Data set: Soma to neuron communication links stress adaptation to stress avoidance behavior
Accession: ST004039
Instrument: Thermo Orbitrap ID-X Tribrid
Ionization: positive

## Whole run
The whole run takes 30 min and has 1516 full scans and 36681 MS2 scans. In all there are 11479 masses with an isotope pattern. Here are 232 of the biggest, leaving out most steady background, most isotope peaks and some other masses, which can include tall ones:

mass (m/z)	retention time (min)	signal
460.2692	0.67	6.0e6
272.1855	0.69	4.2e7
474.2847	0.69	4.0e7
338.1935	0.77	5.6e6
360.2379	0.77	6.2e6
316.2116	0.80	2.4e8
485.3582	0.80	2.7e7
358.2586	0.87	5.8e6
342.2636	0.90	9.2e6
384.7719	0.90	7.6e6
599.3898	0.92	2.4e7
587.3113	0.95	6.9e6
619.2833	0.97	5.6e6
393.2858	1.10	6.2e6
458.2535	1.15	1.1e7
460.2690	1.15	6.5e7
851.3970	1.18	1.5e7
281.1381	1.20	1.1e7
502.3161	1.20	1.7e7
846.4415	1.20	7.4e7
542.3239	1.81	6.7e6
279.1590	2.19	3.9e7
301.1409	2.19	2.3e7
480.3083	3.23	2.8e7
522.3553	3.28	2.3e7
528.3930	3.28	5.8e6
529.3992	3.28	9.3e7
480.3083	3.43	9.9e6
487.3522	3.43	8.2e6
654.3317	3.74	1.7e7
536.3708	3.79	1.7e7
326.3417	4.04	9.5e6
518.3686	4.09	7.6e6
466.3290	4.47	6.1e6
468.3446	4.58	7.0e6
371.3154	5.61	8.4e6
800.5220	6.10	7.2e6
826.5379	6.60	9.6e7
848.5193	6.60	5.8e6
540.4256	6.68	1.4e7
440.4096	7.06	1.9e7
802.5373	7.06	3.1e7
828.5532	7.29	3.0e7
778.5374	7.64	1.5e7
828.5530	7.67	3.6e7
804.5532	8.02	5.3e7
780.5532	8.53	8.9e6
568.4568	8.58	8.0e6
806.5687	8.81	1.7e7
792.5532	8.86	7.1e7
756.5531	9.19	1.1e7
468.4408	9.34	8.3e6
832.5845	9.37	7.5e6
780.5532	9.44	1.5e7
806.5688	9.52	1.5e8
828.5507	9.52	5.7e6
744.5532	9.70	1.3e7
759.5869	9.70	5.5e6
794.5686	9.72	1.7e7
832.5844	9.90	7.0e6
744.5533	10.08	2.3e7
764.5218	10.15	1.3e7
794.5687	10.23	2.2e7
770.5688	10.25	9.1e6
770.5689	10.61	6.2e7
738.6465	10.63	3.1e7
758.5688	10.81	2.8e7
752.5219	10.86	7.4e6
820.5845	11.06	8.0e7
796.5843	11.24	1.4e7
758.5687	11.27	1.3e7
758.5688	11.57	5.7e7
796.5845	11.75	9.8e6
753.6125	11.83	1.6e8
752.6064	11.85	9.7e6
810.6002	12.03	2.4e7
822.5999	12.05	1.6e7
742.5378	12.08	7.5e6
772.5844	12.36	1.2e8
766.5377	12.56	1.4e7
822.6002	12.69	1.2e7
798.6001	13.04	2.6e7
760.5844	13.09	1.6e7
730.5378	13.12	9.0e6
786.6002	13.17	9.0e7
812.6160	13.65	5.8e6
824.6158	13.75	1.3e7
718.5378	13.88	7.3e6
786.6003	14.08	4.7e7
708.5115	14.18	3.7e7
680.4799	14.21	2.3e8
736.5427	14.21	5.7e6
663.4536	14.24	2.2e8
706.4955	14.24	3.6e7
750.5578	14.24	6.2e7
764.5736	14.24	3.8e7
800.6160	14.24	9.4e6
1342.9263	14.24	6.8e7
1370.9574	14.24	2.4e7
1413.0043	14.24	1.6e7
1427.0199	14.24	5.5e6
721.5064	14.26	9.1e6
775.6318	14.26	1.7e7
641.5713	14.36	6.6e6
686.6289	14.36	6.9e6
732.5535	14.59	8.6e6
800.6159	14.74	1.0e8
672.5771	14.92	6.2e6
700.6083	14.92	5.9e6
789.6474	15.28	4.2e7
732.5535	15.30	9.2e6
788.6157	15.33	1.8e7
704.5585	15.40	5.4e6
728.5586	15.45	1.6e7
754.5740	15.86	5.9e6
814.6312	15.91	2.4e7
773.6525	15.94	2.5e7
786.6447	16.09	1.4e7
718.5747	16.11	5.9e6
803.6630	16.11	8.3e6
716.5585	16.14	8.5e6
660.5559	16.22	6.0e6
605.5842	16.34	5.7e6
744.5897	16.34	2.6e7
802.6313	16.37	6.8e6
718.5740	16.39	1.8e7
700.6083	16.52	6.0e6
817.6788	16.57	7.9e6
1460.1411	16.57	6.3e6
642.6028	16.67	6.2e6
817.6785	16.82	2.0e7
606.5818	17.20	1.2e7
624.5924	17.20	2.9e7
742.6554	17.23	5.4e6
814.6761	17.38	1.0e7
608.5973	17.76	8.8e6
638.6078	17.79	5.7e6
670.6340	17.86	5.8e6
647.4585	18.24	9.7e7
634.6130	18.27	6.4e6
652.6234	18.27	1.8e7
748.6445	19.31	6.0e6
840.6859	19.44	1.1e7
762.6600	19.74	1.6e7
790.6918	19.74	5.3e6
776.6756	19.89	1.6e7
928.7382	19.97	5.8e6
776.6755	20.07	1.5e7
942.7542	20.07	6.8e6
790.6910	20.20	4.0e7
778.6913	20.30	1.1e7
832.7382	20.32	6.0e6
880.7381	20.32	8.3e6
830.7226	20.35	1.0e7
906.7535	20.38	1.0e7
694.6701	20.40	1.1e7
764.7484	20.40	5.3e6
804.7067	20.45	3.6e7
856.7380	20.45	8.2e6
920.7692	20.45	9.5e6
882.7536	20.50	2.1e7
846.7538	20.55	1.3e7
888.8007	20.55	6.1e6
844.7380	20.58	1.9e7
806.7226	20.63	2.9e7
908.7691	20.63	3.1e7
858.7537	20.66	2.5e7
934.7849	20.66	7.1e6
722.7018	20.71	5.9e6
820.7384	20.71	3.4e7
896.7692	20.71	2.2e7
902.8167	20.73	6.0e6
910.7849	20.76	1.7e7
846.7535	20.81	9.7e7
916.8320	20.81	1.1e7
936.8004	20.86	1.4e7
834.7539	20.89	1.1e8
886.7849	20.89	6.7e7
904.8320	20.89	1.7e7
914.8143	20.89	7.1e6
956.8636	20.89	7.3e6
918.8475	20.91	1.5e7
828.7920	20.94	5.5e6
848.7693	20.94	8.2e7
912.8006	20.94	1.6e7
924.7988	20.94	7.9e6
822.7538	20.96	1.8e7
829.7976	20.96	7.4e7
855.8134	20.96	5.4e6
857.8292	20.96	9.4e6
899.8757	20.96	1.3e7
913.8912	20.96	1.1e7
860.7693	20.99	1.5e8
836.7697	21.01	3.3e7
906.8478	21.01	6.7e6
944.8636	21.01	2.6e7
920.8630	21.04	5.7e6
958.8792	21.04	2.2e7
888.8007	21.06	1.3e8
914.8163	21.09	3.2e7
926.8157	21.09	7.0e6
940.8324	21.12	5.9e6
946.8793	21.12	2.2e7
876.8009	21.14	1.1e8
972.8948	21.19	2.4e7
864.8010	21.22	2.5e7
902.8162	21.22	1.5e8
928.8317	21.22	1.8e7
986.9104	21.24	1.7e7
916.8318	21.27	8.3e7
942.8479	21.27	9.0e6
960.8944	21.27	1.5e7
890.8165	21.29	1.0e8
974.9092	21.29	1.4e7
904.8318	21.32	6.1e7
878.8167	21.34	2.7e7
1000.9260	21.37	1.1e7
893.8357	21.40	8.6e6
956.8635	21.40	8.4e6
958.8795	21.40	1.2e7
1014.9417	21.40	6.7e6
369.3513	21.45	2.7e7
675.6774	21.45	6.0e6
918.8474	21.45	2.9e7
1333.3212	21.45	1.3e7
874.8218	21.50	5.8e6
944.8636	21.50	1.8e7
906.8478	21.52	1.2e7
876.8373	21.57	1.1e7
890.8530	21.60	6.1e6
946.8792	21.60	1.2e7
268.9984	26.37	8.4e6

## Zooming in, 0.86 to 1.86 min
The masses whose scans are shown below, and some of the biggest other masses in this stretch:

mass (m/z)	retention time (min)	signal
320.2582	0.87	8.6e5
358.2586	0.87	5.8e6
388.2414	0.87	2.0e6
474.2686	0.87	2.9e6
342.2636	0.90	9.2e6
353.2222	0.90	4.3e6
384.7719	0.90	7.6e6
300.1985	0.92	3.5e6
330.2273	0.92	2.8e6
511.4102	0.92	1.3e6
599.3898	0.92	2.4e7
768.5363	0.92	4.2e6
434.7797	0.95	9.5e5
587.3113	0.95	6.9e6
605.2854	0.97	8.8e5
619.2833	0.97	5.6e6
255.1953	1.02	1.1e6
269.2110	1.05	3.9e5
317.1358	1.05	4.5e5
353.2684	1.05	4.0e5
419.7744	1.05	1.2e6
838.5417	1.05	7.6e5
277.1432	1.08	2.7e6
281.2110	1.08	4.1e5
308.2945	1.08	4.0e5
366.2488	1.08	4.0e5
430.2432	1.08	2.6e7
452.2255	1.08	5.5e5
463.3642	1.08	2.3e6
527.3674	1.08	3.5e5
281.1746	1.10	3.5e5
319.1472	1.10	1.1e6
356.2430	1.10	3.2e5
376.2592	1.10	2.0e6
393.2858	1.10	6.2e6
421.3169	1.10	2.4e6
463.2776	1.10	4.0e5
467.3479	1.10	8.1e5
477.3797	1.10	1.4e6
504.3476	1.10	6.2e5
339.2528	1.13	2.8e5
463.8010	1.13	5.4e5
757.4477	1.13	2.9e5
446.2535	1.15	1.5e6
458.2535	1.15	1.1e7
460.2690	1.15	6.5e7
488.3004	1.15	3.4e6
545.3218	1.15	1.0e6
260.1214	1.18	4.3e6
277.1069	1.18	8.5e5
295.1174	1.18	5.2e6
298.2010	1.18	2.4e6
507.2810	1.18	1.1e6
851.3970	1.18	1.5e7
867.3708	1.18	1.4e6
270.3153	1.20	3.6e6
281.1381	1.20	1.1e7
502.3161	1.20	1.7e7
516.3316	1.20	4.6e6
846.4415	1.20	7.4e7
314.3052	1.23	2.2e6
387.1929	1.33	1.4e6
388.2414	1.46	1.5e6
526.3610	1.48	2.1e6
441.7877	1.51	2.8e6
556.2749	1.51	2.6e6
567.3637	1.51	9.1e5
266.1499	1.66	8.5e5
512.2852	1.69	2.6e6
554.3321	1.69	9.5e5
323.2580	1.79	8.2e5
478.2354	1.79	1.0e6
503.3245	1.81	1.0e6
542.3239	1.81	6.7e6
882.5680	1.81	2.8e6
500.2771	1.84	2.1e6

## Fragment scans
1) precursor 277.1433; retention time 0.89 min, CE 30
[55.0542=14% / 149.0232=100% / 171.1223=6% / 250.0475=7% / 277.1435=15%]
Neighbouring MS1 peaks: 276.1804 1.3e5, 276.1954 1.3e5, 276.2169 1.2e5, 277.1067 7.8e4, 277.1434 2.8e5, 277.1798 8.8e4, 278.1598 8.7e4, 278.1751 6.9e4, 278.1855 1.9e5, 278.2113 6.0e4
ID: Composition C16H21O4+; not identified further. Likely class: Benzene and substituted derivatives.
Candidates, with the chance of each: Mono(2-ethyl-5-hydroxyhexyl)phthalate, CCC(CCC(C)O)COC(=O)c1ccccc1C(=O)O as [M+H-H2O]+ (0.07) | CC1(C)CCC(OC(=O)c2ccccc2C(=O)O)CC1 as [M+H]+ (0.07) | 2-O-but-2-enyl 1-O-butyl benzene-1,2-dicarboxylate, CC=CCOC(=O)c1ccccc1C(=O)OCCCC as [M+H]+ (0.04) | not listed (0.82)
Annotated peaks: 55.0542: C4H7+ | 149.0232: C8H5O3+ | 277.1435: C16H21O4+ (precursor)

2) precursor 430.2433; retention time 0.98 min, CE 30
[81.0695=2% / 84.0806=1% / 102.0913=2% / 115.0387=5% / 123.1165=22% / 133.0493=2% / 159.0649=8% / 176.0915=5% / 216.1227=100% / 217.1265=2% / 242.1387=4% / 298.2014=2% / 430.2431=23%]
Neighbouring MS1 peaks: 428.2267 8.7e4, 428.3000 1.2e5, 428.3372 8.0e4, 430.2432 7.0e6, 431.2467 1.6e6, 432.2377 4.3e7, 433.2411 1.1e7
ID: Composition C21H36NO8+; not identified further. Likely class: Carboxylic acids and derivatives.
Annotated peaks: 115.0387: C5H7O3+ | 123.1165: C9H15+ | 159.0649: C7H11O4+ | 176.0915: C7H14NO4+ | 216.1227: C10H18NO4+ | 242.1387: C12H20NO4+ | 430.2431: C21H36NO8+ (precursor)

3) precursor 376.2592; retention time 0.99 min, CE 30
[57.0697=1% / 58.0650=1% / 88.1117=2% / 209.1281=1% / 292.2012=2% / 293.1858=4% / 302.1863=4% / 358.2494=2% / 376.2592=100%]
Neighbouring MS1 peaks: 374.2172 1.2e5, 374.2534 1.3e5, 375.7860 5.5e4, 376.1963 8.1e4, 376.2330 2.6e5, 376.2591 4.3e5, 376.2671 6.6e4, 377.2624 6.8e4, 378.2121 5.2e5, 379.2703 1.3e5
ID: Likely CC(C)(C)C(=O)Nc1cc(NC(=O)C(C)(C)C)cc(NC(=O)C(C)(C)C)c1 (C21H33N3O3, [M+H]+). The spectrum may be mixed.
Candidates for C21H33N3O3 [M+H]+, with the chance of each: CC(C)(C)C(=O)Nc1cc(NC(=O)C(C)(C)C)cc(NC(=O)C(C)(C)C)c1 (0.75) | not listed (0.25)
Annotated peaks: 57.0697: C4H9+ | 58.0650: C3H8N+ | 88.1117: C5H14N+ | 209.1281: C11H17N2O2+ | 292.2012: C16H26N3O2+ (C5H8O lost) | 293.1858: C16H25N2O3+ (C5H9N lost) | 302.1863: C17H24N3O2+ (C4H10O lost) | 376.2592: C21H34N3O3+ (precursor)

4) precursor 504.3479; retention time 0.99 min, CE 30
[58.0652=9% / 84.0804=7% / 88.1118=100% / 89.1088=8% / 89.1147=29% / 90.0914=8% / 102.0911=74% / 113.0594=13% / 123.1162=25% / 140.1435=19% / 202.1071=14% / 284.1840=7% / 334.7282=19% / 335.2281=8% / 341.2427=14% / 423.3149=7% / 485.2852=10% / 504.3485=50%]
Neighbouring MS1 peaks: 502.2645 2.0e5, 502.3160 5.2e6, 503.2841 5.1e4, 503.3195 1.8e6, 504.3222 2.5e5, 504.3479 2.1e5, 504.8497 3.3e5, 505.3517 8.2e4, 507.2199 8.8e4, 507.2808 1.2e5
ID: Fragments with one fitting formula: 140.1435 C9H18N+, 123.1162 C9H15+, 113.0594 C6H9O2+, 102.0911 C5H12NO+, 90.0914 C4H12NO+, 88.1118 C5H14N+, 84.0804 C5H10N+, 58.0652 C3H8N+. The spectrum may be mixed.

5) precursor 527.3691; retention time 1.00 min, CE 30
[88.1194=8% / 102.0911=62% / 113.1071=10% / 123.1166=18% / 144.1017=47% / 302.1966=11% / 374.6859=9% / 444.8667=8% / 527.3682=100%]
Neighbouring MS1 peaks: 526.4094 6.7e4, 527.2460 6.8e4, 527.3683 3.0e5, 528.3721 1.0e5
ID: Best ion formula, uncertain: C28H51N2O7+.
Annotated peaks: 102.0911: C5H12NO+ | 113.1071: C6H13N2+ | 123.1166: C9H15+ | 144.1017: C7H14NO2+ | 302.1966: C15H28NO5+ | 527.3682: C28H51N2O7+ (precursor)

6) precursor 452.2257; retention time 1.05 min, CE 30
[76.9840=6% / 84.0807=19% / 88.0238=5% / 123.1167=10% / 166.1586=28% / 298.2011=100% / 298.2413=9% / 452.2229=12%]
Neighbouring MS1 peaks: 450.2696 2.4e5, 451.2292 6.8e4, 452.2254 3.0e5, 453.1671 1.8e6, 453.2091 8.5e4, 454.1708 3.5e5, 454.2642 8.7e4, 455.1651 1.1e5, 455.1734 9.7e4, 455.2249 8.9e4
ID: [M+Na]+ of C21H35NO8; best candidate, uncertain: COC(=O)CCC(=O)OCCN1C(C)(C)CC(OC(=O)CCC(=O)OC)CC1(C)C.
Candidates for C21H35NO8 [M+Na]+, with the chance of each: COC(=O)CCC(=O)OCCN1C(C)(C)CC(OC(=O)CCC(=O)OC)CC1(C)C (0.51) | not listed (0.49)
Annotated peaks: 84.0807: C5H10N+ | 123.1167: C9H15+ | 166.1586: C11H20N+ | 298.2011: C16H28NO4+ | 452.2229: C21H35NNaO8+ (precursor)

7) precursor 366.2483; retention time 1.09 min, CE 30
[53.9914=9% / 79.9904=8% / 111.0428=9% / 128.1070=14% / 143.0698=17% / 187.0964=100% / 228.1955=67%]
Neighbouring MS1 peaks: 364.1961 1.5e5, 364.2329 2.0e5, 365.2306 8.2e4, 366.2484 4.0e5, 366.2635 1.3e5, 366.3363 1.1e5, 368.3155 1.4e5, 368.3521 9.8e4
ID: Composition C17H36NO7+; not identified further.
Annotated peaks: 143.0698: C7H11O3+ | 187.0964: C9H15O4+ | 228.1955: C13H26NO2+

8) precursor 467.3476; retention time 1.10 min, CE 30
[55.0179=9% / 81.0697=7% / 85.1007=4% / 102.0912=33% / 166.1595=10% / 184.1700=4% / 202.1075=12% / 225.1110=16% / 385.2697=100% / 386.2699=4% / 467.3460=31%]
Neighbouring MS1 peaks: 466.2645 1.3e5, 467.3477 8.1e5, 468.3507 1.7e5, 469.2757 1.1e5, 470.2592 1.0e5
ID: Best ion formula, uncertain: C26H47N2O5+. Another ion of the same compound would help confirm this.
Annotated peaks: 55.0179: C3H3O+ | 81.0697: C6H9+ | 102.0912: C5H12NO+ | 166.1595: C11H20N+ | 184.1700: C11H22NO+ | 202.1075: C9H16NO4+ | 225.1110: C12H17O4+ | 385.2697: C20H37N2O5+ (C6H10 lost) | 467.3460: C26H47N2O5+ (precursor)

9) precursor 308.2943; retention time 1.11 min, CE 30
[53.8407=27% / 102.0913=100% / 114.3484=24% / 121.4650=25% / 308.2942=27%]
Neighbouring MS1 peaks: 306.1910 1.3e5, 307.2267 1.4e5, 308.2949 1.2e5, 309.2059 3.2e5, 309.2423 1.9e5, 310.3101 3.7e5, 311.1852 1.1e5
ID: Best ion formula, uncertain: C20H38NO+. Another ion of the same compound would help confirm this.
Annotated peaks: 102.0913: C5H12NO+ | 308.2942: C20H38NO+ (precursor)

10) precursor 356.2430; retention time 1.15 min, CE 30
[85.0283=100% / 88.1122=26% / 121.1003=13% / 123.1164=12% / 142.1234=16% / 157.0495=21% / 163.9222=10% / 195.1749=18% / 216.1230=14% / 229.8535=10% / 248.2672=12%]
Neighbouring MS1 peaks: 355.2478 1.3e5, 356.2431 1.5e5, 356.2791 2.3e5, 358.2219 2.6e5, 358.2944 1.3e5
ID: Composition C19H34NO5+; not identified further. Likely class: Fatty Acyls.
Annotated peaks: 85.0283: C4H5O2+ | 88.1122: C5H14N+ | 121.1003: C9H13+ | 123.1164: C9H15+ | 157.0495: C7H9O4+ | 195.1749: C13H23O+ | 216.1230: C10H18NO4+

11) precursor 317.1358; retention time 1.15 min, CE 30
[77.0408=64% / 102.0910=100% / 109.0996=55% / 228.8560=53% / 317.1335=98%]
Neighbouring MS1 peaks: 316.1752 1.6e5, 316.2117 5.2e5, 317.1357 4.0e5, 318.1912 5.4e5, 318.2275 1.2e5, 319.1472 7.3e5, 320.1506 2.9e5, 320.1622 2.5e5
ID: Composition C16H22NaO5+; not identified further. Another ion of the same compound would help confirm this.

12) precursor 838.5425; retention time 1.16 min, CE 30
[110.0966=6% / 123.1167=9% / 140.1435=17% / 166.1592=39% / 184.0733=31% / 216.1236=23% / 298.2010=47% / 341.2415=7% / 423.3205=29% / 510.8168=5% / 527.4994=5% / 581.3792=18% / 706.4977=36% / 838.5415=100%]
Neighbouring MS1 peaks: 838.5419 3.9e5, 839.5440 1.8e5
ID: Losses from the precursor: C5H8O4 to 706.4977. Fragments with one fitting formula: 166.1592 C11H20N+, 140.1435 C9H18N+, 123.1167 C9H15+, 110.0966 C7H12N+.

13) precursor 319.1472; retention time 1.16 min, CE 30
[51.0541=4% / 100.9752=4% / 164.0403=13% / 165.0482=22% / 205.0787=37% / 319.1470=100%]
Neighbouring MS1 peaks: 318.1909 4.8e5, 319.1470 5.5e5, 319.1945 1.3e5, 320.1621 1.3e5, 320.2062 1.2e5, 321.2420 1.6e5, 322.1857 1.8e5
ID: C17H23N2O2S+; most likely C17H22N2O2S as [M+H]+. No structure assigned.
Annotated peaks: 164.0403: C8H8N2S+• | 165.0482: C8H9N2S+ | 205.0787: C11H13N2S+ | 319.1470: C17H23N2O2S+ (precursor)

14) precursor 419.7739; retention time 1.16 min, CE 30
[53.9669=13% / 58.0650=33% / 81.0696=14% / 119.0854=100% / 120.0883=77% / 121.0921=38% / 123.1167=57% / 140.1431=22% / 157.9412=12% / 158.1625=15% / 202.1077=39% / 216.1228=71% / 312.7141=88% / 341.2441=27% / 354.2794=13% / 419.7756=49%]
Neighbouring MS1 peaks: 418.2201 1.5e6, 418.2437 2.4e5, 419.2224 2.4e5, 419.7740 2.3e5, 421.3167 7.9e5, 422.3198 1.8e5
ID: Reads as multiply charged ion. Another ion of the same compound would help confirm this. The spectrum may be mixed.

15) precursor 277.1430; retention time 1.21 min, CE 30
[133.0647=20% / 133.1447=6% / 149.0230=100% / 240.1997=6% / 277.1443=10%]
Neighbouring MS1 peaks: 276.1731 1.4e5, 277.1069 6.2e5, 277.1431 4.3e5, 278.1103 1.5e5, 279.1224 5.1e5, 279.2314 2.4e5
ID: Composition C16H21O4+; not identified further. This scan alone may not settle the call. The spectrum may be mixed.
Annotated peaks: 133.0647: C9H9O+ | 149.0230: C8H5O3+ | 277.1443: C16H21O4+ (precursor)

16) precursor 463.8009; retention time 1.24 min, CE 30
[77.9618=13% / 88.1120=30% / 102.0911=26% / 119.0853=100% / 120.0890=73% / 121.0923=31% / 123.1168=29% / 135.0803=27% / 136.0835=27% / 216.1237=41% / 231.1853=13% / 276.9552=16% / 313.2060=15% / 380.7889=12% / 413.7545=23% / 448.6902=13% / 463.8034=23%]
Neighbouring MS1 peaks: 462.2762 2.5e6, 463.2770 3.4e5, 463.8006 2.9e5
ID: Fragments with one fitting formula: 135.0803 C9H11O+, 123.1168 C9H15+, 119.0853 C9H11+, 102.0911 C5H12NO+, 88.1120 C5H14N+. The spectrum may be mixed.

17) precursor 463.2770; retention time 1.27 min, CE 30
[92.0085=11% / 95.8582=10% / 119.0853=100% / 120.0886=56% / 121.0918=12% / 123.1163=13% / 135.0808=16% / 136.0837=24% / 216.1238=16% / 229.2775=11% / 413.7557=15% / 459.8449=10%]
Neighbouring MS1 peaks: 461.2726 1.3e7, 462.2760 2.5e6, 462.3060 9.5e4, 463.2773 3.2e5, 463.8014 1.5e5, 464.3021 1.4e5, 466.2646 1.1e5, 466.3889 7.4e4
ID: Fragments with one fitting formula: 123.1163 C9H15+, 119.0853 C9H11+.

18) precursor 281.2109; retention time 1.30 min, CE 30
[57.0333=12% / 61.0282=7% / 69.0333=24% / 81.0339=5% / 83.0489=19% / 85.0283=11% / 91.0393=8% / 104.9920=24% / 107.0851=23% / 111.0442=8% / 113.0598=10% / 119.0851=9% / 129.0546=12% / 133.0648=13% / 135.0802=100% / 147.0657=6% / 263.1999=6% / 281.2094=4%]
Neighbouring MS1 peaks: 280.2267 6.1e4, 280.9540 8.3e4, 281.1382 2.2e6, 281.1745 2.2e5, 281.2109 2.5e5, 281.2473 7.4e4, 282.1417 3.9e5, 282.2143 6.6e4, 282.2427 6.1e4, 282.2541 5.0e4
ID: Best ion formula, uncertain: C17H29O3+. The spectrum may be mixed.
Annotated peaks: 57.0333: C3H5O+ | 61.0282: C2H5O2+ | 69.0333: C4H5O+ | 81.0339: C5H5O+ | 83.0489: C5H7O+ | 85.0283: C4H5O2+ | 91.0393: C3H7O3+ | 107.0851: C8H11+ | 111.0442: C6H7O2+ | 113.0598: C6H9O2+ | 119.0851: C9H11+ | 129.0546: C6H9O3+ | 133.0648: C9H9O+ | 135.0802: C9H11O+ | 263.1999: C17H27O2+ (H2O lost) | 281.2094: C17H29O3+ (precursor)

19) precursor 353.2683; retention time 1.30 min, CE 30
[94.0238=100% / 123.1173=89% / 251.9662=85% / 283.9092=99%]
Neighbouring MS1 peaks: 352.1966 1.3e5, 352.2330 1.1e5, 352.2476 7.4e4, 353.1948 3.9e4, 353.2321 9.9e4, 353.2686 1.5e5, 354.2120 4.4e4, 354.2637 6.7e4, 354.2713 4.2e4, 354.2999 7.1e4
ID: Best ion formula, uncertain: C21H37O4+. This scan alone may not settle the call. Much of the strong signal is not assigned to this ion. The spectrum may be mixed.

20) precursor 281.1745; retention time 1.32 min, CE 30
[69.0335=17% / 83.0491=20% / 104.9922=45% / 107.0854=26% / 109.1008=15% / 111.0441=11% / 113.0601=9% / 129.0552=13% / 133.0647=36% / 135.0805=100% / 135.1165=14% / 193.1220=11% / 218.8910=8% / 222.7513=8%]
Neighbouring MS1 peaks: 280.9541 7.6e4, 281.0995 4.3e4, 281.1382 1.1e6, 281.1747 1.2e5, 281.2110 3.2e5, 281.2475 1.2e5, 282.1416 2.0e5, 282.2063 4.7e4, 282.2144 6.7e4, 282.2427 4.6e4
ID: Composition C16H25O4+; not identified further.
Annotated peaks: 69.0335: C4H5O+ | 83.0491: C5H7O+ | 107.0854: C8H11+ | 109.1008: C8H13+ | 111.0441: C6H7O2+ | 113.0601: C6H9O2+ | 129.0552: C6H9O3+ | 133.0647: C9H9O+ | 135.0805: C9H11O+ | 135.1165: C10H15+ | 193.1220: C12H17O2+ (C4H8O2 lost)

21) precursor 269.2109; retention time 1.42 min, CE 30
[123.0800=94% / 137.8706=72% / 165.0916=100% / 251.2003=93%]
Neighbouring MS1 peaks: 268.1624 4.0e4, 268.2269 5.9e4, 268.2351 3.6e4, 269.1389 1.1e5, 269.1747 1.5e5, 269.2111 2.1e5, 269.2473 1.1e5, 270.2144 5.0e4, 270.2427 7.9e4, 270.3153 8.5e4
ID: Best ion formula, uncertain: C16H29O3+. The spectrum may be mixed.
Annotated peaks: 123.0800: C8H11O+ | 251.2003: C16H27O2+ (H2O lost)

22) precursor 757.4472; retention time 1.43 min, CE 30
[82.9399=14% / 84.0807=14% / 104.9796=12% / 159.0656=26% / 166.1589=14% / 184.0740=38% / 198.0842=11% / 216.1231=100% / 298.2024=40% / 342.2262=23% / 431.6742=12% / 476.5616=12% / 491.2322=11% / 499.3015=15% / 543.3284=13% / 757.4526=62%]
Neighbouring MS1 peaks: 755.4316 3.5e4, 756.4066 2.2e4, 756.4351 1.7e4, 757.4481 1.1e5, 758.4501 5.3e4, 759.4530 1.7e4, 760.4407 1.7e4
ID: Fragments with one fitting formula: 166.1589 C11H20N+, 84.0807 C5H10N+.

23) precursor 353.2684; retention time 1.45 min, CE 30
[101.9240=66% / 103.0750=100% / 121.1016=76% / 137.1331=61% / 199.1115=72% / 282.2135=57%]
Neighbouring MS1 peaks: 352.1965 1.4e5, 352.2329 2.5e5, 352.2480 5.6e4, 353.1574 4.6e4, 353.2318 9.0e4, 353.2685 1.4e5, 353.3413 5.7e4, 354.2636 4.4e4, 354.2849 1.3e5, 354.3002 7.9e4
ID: Composition C21H37O4+; not identified further. This scan alone may not settle the call. The spectrum may be mixed.
Candidates for C21H36O4 [M+H]+, with the chance of each: Montanol, CC(=CC(=O)C(C)CCCC1(C)OCC(=CCO)CCC1O)C(C)C (0.25) | C=C(CC(=O)C(C)CCCC1(C)OCC(=CCO)CCC1O)C(C)C (0.12) | C=C(CC(=O)C(C)CCCC1(C)OC1CCC(=CCO)CO)C(C)C (0.07) | CC(C)=C(C)CC(=O)C(C)CCCC1(C)OC1CCC(=CCO)CO (0.06) | not listed (0.50)
Annotated peaks: 103.0750: C5H11O2+ | 121.1016: C9H13+ | 137.1331: C10H17+

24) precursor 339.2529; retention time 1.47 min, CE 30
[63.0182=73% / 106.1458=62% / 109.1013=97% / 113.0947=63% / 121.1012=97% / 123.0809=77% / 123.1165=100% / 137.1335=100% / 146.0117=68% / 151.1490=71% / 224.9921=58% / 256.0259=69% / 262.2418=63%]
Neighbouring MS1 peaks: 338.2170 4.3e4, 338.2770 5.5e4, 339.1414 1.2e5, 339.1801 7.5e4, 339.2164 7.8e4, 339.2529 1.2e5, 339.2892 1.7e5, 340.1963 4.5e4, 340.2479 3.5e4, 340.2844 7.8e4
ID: Best ion formula, uncertain: C20H35O4+. The spectrum may be mixed.

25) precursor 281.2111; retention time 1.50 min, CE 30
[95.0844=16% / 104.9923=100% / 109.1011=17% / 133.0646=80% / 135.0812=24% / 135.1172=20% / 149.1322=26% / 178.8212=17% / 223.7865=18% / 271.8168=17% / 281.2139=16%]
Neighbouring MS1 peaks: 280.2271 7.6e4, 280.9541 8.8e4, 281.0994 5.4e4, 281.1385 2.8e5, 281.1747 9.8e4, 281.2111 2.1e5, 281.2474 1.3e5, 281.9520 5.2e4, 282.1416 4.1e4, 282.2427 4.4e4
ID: Best ion formula, uncertain: C17H29O3+. This scan alone may not settle the call. The spectrum may be mixed.

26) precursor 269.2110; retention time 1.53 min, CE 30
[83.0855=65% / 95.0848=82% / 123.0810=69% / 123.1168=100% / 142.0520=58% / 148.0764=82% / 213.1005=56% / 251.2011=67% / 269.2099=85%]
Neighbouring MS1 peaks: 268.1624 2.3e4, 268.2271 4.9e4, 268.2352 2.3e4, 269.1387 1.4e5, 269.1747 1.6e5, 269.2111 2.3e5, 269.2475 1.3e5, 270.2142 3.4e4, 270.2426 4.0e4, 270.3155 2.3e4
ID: Best ion formula, uncertain: C16H29O3+. The spectrum may be mixed.
Candidates for C16H28O3 [M+H]+, with the chance of each: CCC1(C)OC1CCC(C)CCCC(C)=CC(=O)O (0.10) | 3-dodecyloxolane-2,5-dione, CCCCCCCCCCCCC1CC(=O)OC1=O (0.04) | not listed (0.86)
Annotated peaks: 83.0855: C6H11+ | 95.0848: C7H11+ | 123.0810: C8H11O+ | 123.1168: C9H15+ | 269.2099: C16H29O3+ (precursor)

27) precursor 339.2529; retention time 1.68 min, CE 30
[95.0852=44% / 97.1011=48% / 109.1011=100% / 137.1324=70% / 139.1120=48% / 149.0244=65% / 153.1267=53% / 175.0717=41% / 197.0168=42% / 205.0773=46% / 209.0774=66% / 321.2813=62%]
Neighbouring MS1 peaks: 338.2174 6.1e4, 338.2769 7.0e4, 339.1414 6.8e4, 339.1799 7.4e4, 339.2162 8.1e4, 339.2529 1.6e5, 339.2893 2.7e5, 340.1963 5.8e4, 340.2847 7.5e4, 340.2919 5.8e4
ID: Best ion formula, uncertain: C20H35O4+. The spectrum may be mixed.
Annotated peaks: 95.0852: C7H11+ | 97.1011: C7H13+ | 109.1011: C8H13+ | 137.1324: C10H17+ | 139.1120: C9H15O+ | 153.1267: C10H17O+

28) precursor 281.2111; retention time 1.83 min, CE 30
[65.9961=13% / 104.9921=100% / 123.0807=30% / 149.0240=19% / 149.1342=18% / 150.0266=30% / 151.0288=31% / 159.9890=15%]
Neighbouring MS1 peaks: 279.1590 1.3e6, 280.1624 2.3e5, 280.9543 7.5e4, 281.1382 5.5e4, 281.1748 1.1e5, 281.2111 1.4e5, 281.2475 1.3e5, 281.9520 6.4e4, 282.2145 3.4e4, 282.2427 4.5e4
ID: Composition C17H29O3+; not identified further. This scan alone may not settle the call. Much of the strong signal is not assigned to this ion. The spectrum may be mixed.

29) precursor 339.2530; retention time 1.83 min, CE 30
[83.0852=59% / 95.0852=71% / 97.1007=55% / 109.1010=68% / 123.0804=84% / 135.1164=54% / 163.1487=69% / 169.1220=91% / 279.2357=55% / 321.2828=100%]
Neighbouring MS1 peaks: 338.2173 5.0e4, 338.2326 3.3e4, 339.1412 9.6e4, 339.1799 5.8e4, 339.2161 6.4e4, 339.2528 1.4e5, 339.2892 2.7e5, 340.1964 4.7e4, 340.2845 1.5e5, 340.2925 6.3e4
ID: Best ion formula, uncertain: C20H35O4+. The spectrum may be mixed.
Candidates for C20H34O4 [M+H]+, with the chance of each: Nuapapuin b, C=C1CCCC(C)(C)C1CCC1(C)CCC(C(C)C(=O)OC)OO1 (0.10) | not listed (0.90)
Annotated peaks: 83.0852: C6H11+ | 95.0852: C7H11+ | 97.1007: C7H13+ | 109.1010: C8H13+ | 123.0804: C8H11O+ | 135.1164: C10H15+ | 163.1487: C12H19+ | 169.1220: C10H17O2+

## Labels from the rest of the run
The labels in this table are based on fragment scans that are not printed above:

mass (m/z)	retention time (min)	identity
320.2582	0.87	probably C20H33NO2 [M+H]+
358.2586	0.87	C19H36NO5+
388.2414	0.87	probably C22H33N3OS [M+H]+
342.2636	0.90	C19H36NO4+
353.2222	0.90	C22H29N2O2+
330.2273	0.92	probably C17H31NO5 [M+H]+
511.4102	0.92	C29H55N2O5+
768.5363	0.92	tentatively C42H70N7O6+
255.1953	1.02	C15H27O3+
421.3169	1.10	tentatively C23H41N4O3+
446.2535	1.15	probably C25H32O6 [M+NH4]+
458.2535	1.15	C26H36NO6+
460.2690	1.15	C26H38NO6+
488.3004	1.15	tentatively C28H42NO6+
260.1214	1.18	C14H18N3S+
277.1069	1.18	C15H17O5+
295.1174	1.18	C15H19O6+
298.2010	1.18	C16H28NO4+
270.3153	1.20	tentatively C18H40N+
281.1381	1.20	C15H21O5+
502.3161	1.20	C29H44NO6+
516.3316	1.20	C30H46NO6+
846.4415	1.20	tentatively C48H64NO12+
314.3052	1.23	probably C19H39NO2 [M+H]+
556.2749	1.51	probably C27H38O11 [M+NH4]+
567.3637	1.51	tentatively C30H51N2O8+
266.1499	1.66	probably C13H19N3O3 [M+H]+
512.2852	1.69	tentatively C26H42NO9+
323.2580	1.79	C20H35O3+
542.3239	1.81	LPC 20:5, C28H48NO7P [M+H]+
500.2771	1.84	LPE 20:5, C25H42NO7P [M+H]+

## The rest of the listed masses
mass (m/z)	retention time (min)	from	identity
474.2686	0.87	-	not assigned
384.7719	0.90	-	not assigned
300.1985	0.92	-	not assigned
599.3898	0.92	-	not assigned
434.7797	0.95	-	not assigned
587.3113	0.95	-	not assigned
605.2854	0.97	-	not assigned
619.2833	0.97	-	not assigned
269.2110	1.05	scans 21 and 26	tentatively C16H29O3+ (the spectrum may be mixed)
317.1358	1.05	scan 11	probably C16H22NaO5+
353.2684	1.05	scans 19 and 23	tentatively C21H37O4+ (the spectrum may be mixed)
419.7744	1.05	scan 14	probably a multiply charged ion
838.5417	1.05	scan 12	not assigned
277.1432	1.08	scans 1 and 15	C16H21O4+
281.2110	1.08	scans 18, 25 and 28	tentatively C17H29O3+ (the spectrum may be mixed)
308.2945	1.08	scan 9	tentatively C20H38NO+
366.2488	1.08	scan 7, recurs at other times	C17H36NO7+ (perhaps background, or a peak's tail)
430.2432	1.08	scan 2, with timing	probably [M+H]+ of the molecule that gives 452.2255 (C21H35NO8), usually a lab contaminant
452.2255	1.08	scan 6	tentatively COC(=O)CCC(=O)OCCN1C(C)(C)CC(OC(=O)CCC(=O)OC)CC1(C)C, C21H35NO8 [M+Na]+, usually a lab contaminant
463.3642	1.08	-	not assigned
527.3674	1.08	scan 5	tentatively C28H51N2O7+
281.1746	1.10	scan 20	C16H25O4+
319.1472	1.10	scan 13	probably C17H22N2O2S [M+H]+
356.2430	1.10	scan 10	C19H34NO5+
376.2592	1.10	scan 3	likely CC(C)(C)C(=O)Nc1cc(NC(=O)C(C)(C)C)cc(NC(=O)C(C)(C)C)c1, C21H33N3O3 [M+H]+ (the spectrum may be mixed), usually a lab contaminant
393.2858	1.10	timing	probably [M+NH4]+ of the molecule that gives 376.2592 (C21H33N3O3), usually a lab contaminant
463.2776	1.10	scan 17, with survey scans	probably an isotope peak of 460.2690
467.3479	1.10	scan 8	tentatively C26H47N2O5+
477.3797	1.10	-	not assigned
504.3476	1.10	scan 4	not assigned
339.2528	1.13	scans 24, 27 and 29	tentatively C20H35O4+ (the spectrum may be mixed)
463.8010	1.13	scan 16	not assigned
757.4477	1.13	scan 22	not assigned
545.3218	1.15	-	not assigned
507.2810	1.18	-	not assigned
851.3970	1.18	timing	probably [M+Na]+ of the molecule that gives 846.4415 (tentatively C48H60O12)
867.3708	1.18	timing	probably [M+K]+ of the molecule that gives 846.4415 (tentatively C48H60O12)
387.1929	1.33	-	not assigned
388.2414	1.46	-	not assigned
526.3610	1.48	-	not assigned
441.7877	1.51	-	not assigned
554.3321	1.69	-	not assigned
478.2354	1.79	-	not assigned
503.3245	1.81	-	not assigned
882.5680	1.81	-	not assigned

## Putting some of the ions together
- At 1.08 min, 2 masses probably come from one molecule, tentatively COC(=O)CCC(=O)OCCN1C(C)(C)CC(OC(=O)CCC(=O)OC)CC1(C)C (C21H35NO8), usually a lab contaminant: 452.2255 [M+Na]+ and 430.2432 [M+H]+.
- At 1.10 min, 2 masses probably come from one molecule, likely CC(C)(C)C(=O)Nc1cc(NC(=O)C(C)(C)C)cc(NC(=O)C(C)(C)C)c1 (C21H33N3O3), usually a lab contaminant: 376.2592 [M+H]+ and 393.2858 [M+NH4]+.
- At 1.20 min, 3 masses probably come from one molecule, C48H60O12: 846.4415 [M+NH4]+, 851.3970 [M+Na]+ and 867.3708 [M+K]+.